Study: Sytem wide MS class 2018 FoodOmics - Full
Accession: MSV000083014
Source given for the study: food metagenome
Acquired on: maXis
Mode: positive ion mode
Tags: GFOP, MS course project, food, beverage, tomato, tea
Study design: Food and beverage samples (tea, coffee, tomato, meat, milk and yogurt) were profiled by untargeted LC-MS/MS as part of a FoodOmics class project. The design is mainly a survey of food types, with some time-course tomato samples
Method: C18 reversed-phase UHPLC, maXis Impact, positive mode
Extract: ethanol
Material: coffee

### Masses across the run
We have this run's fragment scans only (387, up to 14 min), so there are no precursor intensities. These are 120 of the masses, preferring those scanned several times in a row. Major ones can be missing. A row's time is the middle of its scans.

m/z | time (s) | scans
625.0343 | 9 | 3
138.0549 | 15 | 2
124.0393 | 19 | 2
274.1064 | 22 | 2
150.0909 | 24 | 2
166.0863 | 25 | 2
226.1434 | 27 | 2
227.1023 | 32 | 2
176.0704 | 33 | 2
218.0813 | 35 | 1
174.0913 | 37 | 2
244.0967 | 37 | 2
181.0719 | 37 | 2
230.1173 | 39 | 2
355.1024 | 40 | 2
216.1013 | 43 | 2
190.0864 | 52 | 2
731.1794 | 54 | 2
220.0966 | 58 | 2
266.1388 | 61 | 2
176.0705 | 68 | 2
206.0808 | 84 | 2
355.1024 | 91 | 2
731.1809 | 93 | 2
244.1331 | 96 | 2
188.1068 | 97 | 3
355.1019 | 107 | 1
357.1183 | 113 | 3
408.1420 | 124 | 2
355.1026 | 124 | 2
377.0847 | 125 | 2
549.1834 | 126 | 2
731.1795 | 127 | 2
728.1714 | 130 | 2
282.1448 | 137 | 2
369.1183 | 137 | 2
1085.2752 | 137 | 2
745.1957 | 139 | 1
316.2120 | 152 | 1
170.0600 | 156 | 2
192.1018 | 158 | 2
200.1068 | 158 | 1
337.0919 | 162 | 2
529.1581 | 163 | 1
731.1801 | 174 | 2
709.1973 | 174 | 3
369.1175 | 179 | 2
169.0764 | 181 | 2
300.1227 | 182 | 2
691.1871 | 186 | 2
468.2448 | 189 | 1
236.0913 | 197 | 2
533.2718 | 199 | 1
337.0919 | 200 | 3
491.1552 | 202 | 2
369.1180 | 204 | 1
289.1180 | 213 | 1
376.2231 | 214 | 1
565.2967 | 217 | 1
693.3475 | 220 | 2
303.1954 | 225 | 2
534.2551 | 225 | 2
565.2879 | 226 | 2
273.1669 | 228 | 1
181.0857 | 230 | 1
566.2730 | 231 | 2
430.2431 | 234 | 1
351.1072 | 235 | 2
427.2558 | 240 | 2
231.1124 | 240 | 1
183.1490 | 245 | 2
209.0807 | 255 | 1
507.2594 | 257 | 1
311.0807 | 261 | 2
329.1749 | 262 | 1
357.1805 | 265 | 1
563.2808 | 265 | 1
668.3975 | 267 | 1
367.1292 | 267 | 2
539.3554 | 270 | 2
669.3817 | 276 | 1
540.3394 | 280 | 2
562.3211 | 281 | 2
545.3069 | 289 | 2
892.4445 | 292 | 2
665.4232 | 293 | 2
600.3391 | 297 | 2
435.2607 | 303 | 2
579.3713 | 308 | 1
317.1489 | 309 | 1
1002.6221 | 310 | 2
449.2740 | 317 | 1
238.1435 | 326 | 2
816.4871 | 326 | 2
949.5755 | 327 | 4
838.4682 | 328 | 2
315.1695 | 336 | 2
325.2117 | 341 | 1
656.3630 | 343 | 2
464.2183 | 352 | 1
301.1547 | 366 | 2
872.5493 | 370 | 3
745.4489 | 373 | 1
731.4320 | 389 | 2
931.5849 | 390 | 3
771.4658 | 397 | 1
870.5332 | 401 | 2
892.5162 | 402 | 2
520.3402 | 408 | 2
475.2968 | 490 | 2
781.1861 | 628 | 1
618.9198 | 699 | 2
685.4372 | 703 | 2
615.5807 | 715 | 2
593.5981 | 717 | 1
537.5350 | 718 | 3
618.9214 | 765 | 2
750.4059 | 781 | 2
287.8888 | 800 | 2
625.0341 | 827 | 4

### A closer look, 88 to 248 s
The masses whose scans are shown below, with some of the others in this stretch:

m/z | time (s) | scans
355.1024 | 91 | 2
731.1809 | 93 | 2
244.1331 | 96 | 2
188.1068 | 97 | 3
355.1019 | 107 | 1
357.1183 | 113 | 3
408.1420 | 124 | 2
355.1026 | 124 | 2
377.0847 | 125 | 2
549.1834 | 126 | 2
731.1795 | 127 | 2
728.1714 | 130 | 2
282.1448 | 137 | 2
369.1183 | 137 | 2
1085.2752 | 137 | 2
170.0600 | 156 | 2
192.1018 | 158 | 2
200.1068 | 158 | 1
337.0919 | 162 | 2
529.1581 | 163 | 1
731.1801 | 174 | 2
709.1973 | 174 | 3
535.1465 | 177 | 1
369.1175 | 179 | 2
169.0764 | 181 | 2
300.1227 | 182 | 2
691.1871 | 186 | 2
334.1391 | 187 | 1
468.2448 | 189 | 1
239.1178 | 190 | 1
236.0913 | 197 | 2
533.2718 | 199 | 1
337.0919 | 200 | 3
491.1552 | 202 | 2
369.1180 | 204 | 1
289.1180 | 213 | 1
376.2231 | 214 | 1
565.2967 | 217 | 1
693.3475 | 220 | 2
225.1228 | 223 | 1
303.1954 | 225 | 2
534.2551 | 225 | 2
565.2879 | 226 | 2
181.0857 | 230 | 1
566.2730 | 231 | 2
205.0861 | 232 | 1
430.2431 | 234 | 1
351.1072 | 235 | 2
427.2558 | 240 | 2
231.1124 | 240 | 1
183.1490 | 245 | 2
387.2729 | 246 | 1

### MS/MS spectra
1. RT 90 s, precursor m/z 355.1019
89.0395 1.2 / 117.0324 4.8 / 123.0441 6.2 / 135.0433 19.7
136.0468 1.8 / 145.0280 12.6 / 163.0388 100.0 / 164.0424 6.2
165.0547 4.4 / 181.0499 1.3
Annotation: [M+H]+, C16H18O9, O=C(C=Cc1ccc(O)c(O)c1)OC1CC(O)(C(=O)O)CC(O)C1O, Chlorogenic Acid [level 2] Ambiguous: Cryptochlorogenic acid (O=C(C=Cc1ccc(O)c(O)c1)OC1C(O)CC(O)(C(=O)O)CC1O) fits too. (Organic oxygen compounds / Organooxygen compounds).
Peak assignments:
- 89.0395 C7H5+
- 117.0324 C8H5O+
- 135.0433 C8H7O2+
- 145.0280 C9H5O2+
- 163.0388 C9H7O3+

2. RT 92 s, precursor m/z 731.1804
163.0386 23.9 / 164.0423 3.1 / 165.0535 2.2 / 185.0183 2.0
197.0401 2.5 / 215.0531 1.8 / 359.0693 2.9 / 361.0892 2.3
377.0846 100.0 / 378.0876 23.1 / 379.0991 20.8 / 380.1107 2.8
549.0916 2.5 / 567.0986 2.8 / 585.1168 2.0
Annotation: Appears at about the same time as scan 1, and together they fit one molecule, C16H18O9, as [M+H]+ there and [2M+Na]+ here. So this ion is probably C32H36NaO18+.
Peak assignments:
- 163.0386 C9H7O3+
- 377.0846 C16H18NaO9+
- 379.0991 C16H20NaO9+

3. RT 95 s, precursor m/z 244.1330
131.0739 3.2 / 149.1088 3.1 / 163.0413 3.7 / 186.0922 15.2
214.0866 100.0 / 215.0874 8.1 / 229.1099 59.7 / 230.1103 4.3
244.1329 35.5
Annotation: Likely formula C15H17NO2 ([M+H]+, ion C15H18NO2+). (p = 0.90).
Possible structures for C15H17NO2 [M+H]+ (probability):
- 5,8-dimethoxy-1,2,3,4-tetrahydroacridine, COc1ccc(OC)c2nc3c(cc12)CCCC3, p=0.13
- none of these, p=0.87
Peak assignments:
- 214.0866 C13H12NO2+
- 229.1099 C14H15NO2+•
- 244.1329 precursor

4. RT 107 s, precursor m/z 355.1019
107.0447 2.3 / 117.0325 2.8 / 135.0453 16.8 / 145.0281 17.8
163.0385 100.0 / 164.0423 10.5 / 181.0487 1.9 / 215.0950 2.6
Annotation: [M+H]+, C16H18O9, O=C(C=Cc1ccc(O)c(O)c1)OC1CC(O)(C(=O)O)CC(O)C1O, Chlorogenic Acid [level 2] Ambiguous: Cryptochlorogenic acid (O=C(C=Cc1ccc(O)c(O)c1)OC1C(O)CC(O)(C(=O)O)CC1O) fits too. Belongs to Organic oxygen compounds / Organooxygen compounds.
Peak assignments:
- 117.0325 C8H5O+
- 145.0281 C9H5O2+
- 163.0385 C9H7O3+

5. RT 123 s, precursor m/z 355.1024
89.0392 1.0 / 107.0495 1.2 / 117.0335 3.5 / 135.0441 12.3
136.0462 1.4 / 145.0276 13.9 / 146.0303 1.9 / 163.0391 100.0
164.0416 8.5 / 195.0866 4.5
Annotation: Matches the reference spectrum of Chlorogenic Acid. Formula C16H18O9, ion [M+H]+, structure O=C(C=Cc1ccc(O)c(O)c1)OC1CC(O)(C(=O)O)CC(O)C1O. The isomer Cryptochlorogenic acid (O=C(C=Cc1ccc(O)c(O)c1)OC1C(O)CC(O)(C(=O)O)CC1O) fits about as well. Class: Organooxygen compounds.
Peak assignments:
- 117.0335 C8H5O+
- 135.0441 C8H7O2+
- 145.0276 C9H5O2+
- 163.0391 C9H7O3+

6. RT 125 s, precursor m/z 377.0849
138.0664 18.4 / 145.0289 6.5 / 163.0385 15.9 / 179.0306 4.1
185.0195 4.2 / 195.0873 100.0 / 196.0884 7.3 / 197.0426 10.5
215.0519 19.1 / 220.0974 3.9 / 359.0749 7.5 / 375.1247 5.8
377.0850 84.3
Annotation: Elutes with scan 5, and the two masses fit one molecule, C16H18O9, as [M+H]+ there and [M+Na]+ here. That would make the ion C16H18NaO9+.

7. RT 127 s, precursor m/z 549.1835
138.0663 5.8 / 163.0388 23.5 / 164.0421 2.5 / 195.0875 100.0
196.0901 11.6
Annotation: Ranked ion formulas (unconfirmed): C25H33N4O6S2+, score 0.15. Fragments with one fitting formula: 138.0663 C6H8N3O+.

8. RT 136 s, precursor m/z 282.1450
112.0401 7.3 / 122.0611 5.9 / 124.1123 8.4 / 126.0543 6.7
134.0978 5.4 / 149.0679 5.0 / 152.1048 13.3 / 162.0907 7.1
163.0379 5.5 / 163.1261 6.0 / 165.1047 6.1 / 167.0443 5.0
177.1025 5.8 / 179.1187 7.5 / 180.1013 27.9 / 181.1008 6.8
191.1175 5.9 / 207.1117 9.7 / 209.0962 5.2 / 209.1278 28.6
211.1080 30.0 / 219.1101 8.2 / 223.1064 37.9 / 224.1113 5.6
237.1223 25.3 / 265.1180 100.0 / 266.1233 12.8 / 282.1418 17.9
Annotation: Best ion formula, uncertain: C13H20N3O4+. (p = 0.82).
Peak assignments:
- 112.0401 C5H6NO2+
- 124.1123 C8H14N+
- 126.0543 C6H8NO2+
- 162.0907 C10H12NO+
- 167.0443 C7H7N2O3+
- 177.1025 C10H13N2O+
- 179.1187 C10H15N2O+
- 180.1013 C10H14NO2+
- 191.1175 C11H15N2O+
- 207.1117 C11H15N2O2+
- 209.1278 C11H17N2O2+
- 211.1080 C10H15N2O3+
- 237.1223 C12H17N2O3+
- 265.1180 C13H17N2O4+
- 282.1418 precursor

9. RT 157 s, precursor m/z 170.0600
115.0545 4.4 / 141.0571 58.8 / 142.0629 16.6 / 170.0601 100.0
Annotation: Likely formula C11H7NO ([M+H]+, ion C11H8NO+). (p = 0.82).
Peak assignments:
- 115.0545 C9H7+
- 141.0571 C10H7N+•
- 170.0601 precursor

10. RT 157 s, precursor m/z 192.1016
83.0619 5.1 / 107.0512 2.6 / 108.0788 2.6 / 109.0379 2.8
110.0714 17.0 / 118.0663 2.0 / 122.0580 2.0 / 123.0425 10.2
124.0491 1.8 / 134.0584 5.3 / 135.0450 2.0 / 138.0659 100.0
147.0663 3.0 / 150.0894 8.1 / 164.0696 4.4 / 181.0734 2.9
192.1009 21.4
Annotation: Ion formula C11H14NO2+; adduct and structure open. A better scan would help confirm this.

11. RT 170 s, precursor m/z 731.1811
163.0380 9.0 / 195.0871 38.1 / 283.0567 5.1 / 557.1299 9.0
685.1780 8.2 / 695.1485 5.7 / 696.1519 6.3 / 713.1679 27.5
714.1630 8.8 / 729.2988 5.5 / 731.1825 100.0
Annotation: Likely formula C32H36O18 ([M+Na]+, ion C32H36NaO18+). A better scan would help confirm this. (p = 0.73).
Possible structures for C32H36O18 [M+Na]+ (probability):
- O=C(OC1CC(O)(C(=O)O)CC(O)C1O)C1C(C(=O)OC2CC(O)(C(=O)O)CC(O)C2O)C(c2ccc(O)c(O)c2)C1c1ccc(O)c(O)c1, p=0.39
- none of these, p=0.61
Peak assignments:
- 163.0380 C9H7O3+
- 195.0871 C7H15O6+
- 283.0567 C14H12NaO5+
- 713.1679 C32H34NaO17+
- 731.1825 precursor

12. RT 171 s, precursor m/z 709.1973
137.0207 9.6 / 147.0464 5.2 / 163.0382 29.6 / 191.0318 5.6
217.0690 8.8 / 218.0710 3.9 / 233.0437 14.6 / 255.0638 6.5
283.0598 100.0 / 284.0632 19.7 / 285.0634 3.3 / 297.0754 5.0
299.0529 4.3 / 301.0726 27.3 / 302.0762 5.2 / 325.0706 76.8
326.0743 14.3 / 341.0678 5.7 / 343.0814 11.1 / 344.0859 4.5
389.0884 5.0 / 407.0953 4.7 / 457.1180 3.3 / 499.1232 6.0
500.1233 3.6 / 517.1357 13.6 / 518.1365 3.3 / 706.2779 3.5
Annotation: Comes out with scan 11, and together they fit one molecule, C32H36O18, as [M+Na]+ there and [M+H]+ here. So this ion is probably C32H37O18+.
Peak assignments:
- 163.0382 C9H7O3+
- 233.0437 C12H9O5+
- 283.0598 C16H11O5+
- 297.0754 C17H13O5+
- 325.0706 C18H13O6+
- 343.0814 C18H15O7+
- 499.1232 C25H23O11+
- 517.1357 C25H25O12+

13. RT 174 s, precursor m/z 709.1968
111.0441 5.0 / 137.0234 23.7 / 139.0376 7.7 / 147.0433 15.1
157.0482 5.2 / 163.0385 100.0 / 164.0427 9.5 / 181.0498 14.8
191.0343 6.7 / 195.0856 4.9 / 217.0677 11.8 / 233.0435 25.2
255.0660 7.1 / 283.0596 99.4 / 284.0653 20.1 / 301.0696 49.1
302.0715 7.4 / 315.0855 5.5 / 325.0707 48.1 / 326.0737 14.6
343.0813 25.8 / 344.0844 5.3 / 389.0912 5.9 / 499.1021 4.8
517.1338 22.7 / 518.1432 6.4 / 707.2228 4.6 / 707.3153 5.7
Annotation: Comes out with scan 11, and the two masses fit one molecule, C32H36O18, as [M+Na]+ there and [M+H]+ here. The ion is then C32H37O18+.
Peak assignments:
- 111.0441 C6H7O2+
- 137.0234 C7H5O3+
- 147.0433 C9H7O2+
- 163.0385 C9H7O3+
- 181.0498 C9H9O4+
- 191.0343 C10H7O4+
- 195.0856 C7H15O6+
- 233.0435 C12H9O5+
- 255.0660 C15H11O4+
- 283.0596 C16H11O5+
- 301.0696 C16H13O6+
- 315.0855 C17H15O6+
- 325.0707 C18H13O6+
- 343.0813 C18H15O7+
- 389.0912 C12H21O14+
- 517.1338 C25H25O12+

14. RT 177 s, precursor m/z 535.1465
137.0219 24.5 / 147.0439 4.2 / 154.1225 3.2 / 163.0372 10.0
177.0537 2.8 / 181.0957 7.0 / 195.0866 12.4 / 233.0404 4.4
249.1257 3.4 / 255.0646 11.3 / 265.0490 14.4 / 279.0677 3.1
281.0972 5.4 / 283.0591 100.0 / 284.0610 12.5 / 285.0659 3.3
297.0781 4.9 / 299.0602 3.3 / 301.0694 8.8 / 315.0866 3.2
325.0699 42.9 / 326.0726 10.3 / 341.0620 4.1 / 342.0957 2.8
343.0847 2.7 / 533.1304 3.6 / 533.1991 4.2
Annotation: Best ion formula, uncertain: C25H27O13+. (p = 0.73).
Peak assignments:
- 147.0439 C9H7O2+
- 195.0866 C7H15O6+
- 255.0646 C15H11O4+
- 265.0490 C16H9O4+
- 283.0591 C16H11O5+
- 301.0694 C16H13O6+
- 325.0699 C18H13O6+

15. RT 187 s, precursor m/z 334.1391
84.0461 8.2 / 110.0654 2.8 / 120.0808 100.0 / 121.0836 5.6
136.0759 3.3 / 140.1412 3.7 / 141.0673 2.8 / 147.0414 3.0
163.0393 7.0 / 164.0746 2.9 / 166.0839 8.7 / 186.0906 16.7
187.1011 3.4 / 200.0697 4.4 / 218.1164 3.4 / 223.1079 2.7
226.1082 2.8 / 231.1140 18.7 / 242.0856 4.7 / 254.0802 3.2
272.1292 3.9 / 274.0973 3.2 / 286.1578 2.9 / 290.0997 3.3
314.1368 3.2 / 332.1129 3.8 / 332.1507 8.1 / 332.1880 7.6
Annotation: Ranked ion formulas (unconfirmed): C16H20N3O5+, score 0.16. Fragments with one fitting formula: 120.0808 C8H10N+. Often a marker: 120.0808 (phenylalanine immonium); isomers are possible.

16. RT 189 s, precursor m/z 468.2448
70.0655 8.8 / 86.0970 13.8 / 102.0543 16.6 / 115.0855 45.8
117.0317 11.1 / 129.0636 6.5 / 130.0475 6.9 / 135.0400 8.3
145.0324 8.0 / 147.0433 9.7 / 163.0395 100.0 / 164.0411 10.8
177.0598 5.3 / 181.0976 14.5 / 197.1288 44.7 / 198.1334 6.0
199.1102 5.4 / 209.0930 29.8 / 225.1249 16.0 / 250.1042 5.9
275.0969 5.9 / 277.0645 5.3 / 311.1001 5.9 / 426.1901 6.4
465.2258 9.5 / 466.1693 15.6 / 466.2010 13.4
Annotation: Fragments with one fitting formula: 102.0543 C4H8NO2+, 70.0655 C4H8N+.

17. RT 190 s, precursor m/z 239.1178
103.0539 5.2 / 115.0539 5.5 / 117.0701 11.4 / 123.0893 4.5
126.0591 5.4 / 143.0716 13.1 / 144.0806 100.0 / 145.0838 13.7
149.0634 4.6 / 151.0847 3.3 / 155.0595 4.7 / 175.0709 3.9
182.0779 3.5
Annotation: Ranked ion formulas (unconfirmed): C15H15N2O+, score 0.89. If right, neutral C15H14N2O, [M+H]+. If C15H15N2O+: assigned ions: 155.0595 C10H7N2+, 144.0806 C10H10N+, 117.0701 C9H9+, 115.0539 C9H7+, 103.0539 C8H7+.

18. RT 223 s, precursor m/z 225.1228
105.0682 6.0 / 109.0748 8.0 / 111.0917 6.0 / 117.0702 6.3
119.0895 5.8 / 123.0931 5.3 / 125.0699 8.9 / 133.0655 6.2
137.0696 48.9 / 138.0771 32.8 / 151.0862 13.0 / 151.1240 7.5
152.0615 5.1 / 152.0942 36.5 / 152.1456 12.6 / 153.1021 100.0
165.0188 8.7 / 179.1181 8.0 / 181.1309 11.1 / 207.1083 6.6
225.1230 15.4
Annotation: Best ion formula, uncertain: C11H17N2O3+. The call may need more than this one scan. (p = 0.72).
Peak assignments:
- 111.0917 C6H11N2+
- 117.0702 C9H9+
- 125.0699 C6H9N2O+
- 133.0655 C9H9O+
- 151.0862 C8H11N2O+
- 152.0942 C8H12N2O+•
- 153.1021 C8H13N2O+
- 179.1181 C10H15N2O+
- 225.1230 precursor

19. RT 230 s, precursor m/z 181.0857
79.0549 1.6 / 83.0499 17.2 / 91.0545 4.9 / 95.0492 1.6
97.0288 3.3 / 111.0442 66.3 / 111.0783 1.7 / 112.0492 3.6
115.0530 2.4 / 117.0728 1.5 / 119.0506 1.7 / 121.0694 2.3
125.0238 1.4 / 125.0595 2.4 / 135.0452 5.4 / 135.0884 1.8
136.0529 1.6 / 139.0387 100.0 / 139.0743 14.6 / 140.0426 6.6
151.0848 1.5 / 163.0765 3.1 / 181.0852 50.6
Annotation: Likely formula C10H12O3 ([M+H]+, ion C10H13O3+). (p = 0.96).
Peak assignments:
- 83.0499 C5H7O+
- 91.0545 C7H7+
- 111.0442 C6H7O2+
- 139.0387 C7H7O3+
- 139.0743 C8H11O2+
- 181.0852 precursor

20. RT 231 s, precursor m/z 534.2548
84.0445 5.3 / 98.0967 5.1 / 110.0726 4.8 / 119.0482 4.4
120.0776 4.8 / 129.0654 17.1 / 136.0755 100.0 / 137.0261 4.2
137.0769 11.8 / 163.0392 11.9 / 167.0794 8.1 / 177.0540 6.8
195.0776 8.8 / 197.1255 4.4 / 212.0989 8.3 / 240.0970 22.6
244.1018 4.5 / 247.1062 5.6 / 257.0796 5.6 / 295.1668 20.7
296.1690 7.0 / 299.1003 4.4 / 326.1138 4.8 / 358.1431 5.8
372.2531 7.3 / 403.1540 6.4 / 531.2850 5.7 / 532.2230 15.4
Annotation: Likely formula C25H35N5O8 ([M+H]+, ion C25H36N5O8+). (p = 0.89). Likely class: Polypeptides.
Possible structures for C25H35N5O8 [M+H]+ (probability):
- CC(C)CC(NC(=O)C(Cc1ccc(O)cc1)NC(=O)C(CCC(N)=O)NC(=O)C1CCC(=O)N1)C(=O)O (in silico), p=0.08
- CCC(C)C(NC(=O)C(Cc1ccc(O)cc1)NC(=O)C(CCC(N)=O)NC(=O)C1CCC(=O)N1)C(=O)O (in silico), p=0.04
- none of these, p=0.88
Peak assignments:
- 84.0445 C4H6NO+
- 98.0967 C6H12N+
- 119.0482 C8H7O+
- 120.0776 C3H10N3O2+
- 129.0654 C5H9N2O2+
- 136.0755 C8H10NO+
- 163.0392 C9H7O3+
- 177.0540 C10H9O3+
- 240.0970 C10H14N3O4+
- 244.1018 C7H18NO8+
- 295.1668 C18H21N3O+•
- 326.1138 C17H16N3O4+
- 358.1431 C23H20NO3+
- 372.2531 C23H34NO3+

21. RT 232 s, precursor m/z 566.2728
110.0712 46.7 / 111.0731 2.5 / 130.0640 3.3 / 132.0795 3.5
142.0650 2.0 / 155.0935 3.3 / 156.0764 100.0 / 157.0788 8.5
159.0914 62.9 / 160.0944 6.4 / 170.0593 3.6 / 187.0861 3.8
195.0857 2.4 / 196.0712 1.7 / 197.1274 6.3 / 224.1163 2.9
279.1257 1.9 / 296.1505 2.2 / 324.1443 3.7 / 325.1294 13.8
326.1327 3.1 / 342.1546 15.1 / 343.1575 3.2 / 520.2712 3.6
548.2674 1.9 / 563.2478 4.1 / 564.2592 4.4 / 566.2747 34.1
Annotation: Likely formula C28H35N7O6 ([M+H]+, ion C28H36N7O6+). (p = 0.99). Likely class: Polypeptides.
Possible structures for C28H35N7O6 [M+H]+ (probability):
- CCC(C)C(NC(=O)C1CCC(=O)N1)C(=O)NC(Cc1c[nH]c2ccccc12)C(=O)NC(Cc1cnc[nH]1)C(=O)O (in silico), p=0.16
- CC(C)CC(NC(=O)C1CCC(=O)N1)C(=O)NC(Cc1c[nH]c2ccccc12)C(=O)NC(Cc1cnc[nH]1)C(=O)O (in silico), p=0.06
- none of these, p=0.78
Peak assignments:
- 110.0712 C5H8N3+
- 156.0764 C6H10N3O2+
- 159.0914 C10H11N2+
- 325.1294 C17H17N4O3+
- 342.1546 C17H20N5O3+
- 566.2747 precursor

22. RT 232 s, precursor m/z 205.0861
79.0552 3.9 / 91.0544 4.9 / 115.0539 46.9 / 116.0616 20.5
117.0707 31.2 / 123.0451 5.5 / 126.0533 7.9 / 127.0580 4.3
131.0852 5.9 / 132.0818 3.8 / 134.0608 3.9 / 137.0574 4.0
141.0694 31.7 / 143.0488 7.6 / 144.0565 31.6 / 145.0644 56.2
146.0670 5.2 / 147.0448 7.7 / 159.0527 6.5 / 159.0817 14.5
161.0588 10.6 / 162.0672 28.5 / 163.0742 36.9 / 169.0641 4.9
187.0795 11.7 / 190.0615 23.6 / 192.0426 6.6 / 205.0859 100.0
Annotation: Ion formula C12H13O3+; adduct and structure open. (p = 1.00).
Peak assignments:
- 91.0544 C7H7+
- 115.0539 C9H7+
- 116.0616 C9H8+•
- 117.0707 C9H9+
- 131.0852 C10H11+
- 141.0694 C11H9+
- 143.0488 C10H7O+
- 144.0565 C10H8O+•
- 145.0644 C10H9O+
- 147.0448 C9H7O2+
- 161.0588 C10H9O2+
- 162.0672 C10H10O2+•
- 169.0641 C12H9O+
- 190.0615 C11H10O3+•
- 205.0859 precursor

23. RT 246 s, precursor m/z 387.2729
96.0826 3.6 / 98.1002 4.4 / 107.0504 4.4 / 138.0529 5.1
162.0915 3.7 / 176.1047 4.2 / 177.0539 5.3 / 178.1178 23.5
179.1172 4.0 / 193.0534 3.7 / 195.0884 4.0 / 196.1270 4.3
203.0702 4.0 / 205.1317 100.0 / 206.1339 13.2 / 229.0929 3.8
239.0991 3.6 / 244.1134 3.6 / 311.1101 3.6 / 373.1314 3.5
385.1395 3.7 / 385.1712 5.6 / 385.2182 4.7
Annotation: Ion formula C20H36N4NaO2+; adduct and structure open. A better scan would help confirm this. (p = 0.96).
Peak assignments:
- 138.0529 C5H9NNaO2+
- 176.1047 C9H15NNaO+
- 179.1172 C10H15N2O+
- 205.1317 C10H18N2NaO+

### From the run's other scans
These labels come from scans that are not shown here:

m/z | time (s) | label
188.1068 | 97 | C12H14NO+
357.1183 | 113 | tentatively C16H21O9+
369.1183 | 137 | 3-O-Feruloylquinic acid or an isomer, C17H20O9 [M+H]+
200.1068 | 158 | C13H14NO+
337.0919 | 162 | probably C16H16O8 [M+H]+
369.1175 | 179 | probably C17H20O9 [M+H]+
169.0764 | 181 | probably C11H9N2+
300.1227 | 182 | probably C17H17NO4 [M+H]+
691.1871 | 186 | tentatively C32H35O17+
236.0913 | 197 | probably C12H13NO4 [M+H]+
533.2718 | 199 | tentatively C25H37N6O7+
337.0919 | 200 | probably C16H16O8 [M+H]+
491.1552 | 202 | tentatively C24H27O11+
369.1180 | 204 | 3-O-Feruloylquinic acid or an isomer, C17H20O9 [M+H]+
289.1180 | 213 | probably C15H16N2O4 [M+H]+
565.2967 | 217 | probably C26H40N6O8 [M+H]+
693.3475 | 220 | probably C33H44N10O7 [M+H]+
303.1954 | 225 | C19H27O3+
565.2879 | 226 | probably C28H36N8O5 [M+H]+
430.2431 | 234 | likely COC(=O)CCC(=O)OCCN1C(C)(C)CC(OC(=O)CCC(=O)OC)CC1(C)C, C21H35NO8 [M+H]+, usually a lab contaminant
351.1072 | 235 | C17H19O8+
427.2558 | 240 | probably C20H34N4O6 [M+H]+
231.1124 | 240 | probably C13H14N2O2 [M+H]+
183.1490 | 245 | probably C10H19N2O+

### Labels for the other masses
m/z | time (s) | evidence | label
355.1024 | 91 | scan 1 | putatively Chlorogenic Acid or an isomer, C16H18O9 [M+H]+
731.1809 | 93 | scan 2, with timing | probably [2M+Na]+ of the molecule that gives 355.1024 (putatively Chlorogenic Acid or an isomer)
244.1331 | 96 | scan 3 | probably C15H17NO2 [M+H]+
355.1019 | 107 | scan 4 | putatively Chlorogenic Acid or an isomer, C16H18O9 [M+H]+
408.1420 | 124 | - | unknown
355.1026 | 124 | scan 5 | putatively Chlorogenic Acid or an isomer, C16H18O9 [M+H]+
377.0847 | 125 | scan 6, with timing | probably [M+Na]+ of the molecule that gives 355.1026 (putatively Chlorogenic Acid or an isomer)
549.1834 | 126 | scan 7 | unknown
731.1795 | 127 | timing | probably [2M+Na]+ of the molecule that gives 355.1026 (putatively Chlorogenic Acid or an isomer)
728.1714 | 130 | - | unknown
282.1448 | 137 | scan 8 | tentatively C13H20N3O4+
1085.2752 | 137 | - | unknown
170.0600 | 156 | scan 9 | probably C11H7NO [M+H]+
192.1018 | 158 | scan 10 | probably C11H14NO2+
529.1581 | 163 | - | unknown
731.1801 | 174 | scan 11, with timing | probably [M+Na]+ of the molecule that gives 709.1973 (C32H36O18)
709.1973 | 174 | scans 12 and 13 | probably C32H36O18 [M+H]+
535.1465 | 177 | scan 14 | tentatively C25H27O13+
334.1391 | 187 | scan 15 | unknown
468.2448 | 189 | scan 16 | unknown
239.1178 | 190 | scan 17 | unknown
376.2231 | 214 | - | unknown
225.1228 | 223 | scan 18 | tentatively C11H17N2O3+
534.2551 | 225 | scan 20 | probably C25H35N5O8 [M+H]+
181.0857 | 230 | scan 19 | probably C10H12O3 [M+H]+
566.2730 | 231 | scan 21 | probably C28H35N7O6 [M+H]+
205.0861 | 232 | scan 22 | C12H13O3+
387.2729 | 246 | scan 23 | probably C20H36N4NaO2+

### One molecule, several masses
- At 91 s, 2 masses probably come from one molecule, putatively Chlorogenic Acid or an isomer (C16H18O9): 355.1024 [M+H]+ and 731.1809 [2M+Na]+.
- At 124 s, 3 masses probably come from one molecule, putatively Chlorogenic Acid or an isomer (C16H18O9): 355.1026 [M+H]+, 377.0847 [M+Na]+ and 731.1795 [2M+Na]+.
- At 174 s, 2 masses probably come from one molecule, C32H36O18: 709.1973 [M+H]+ and 731.1801 [M+Na]+.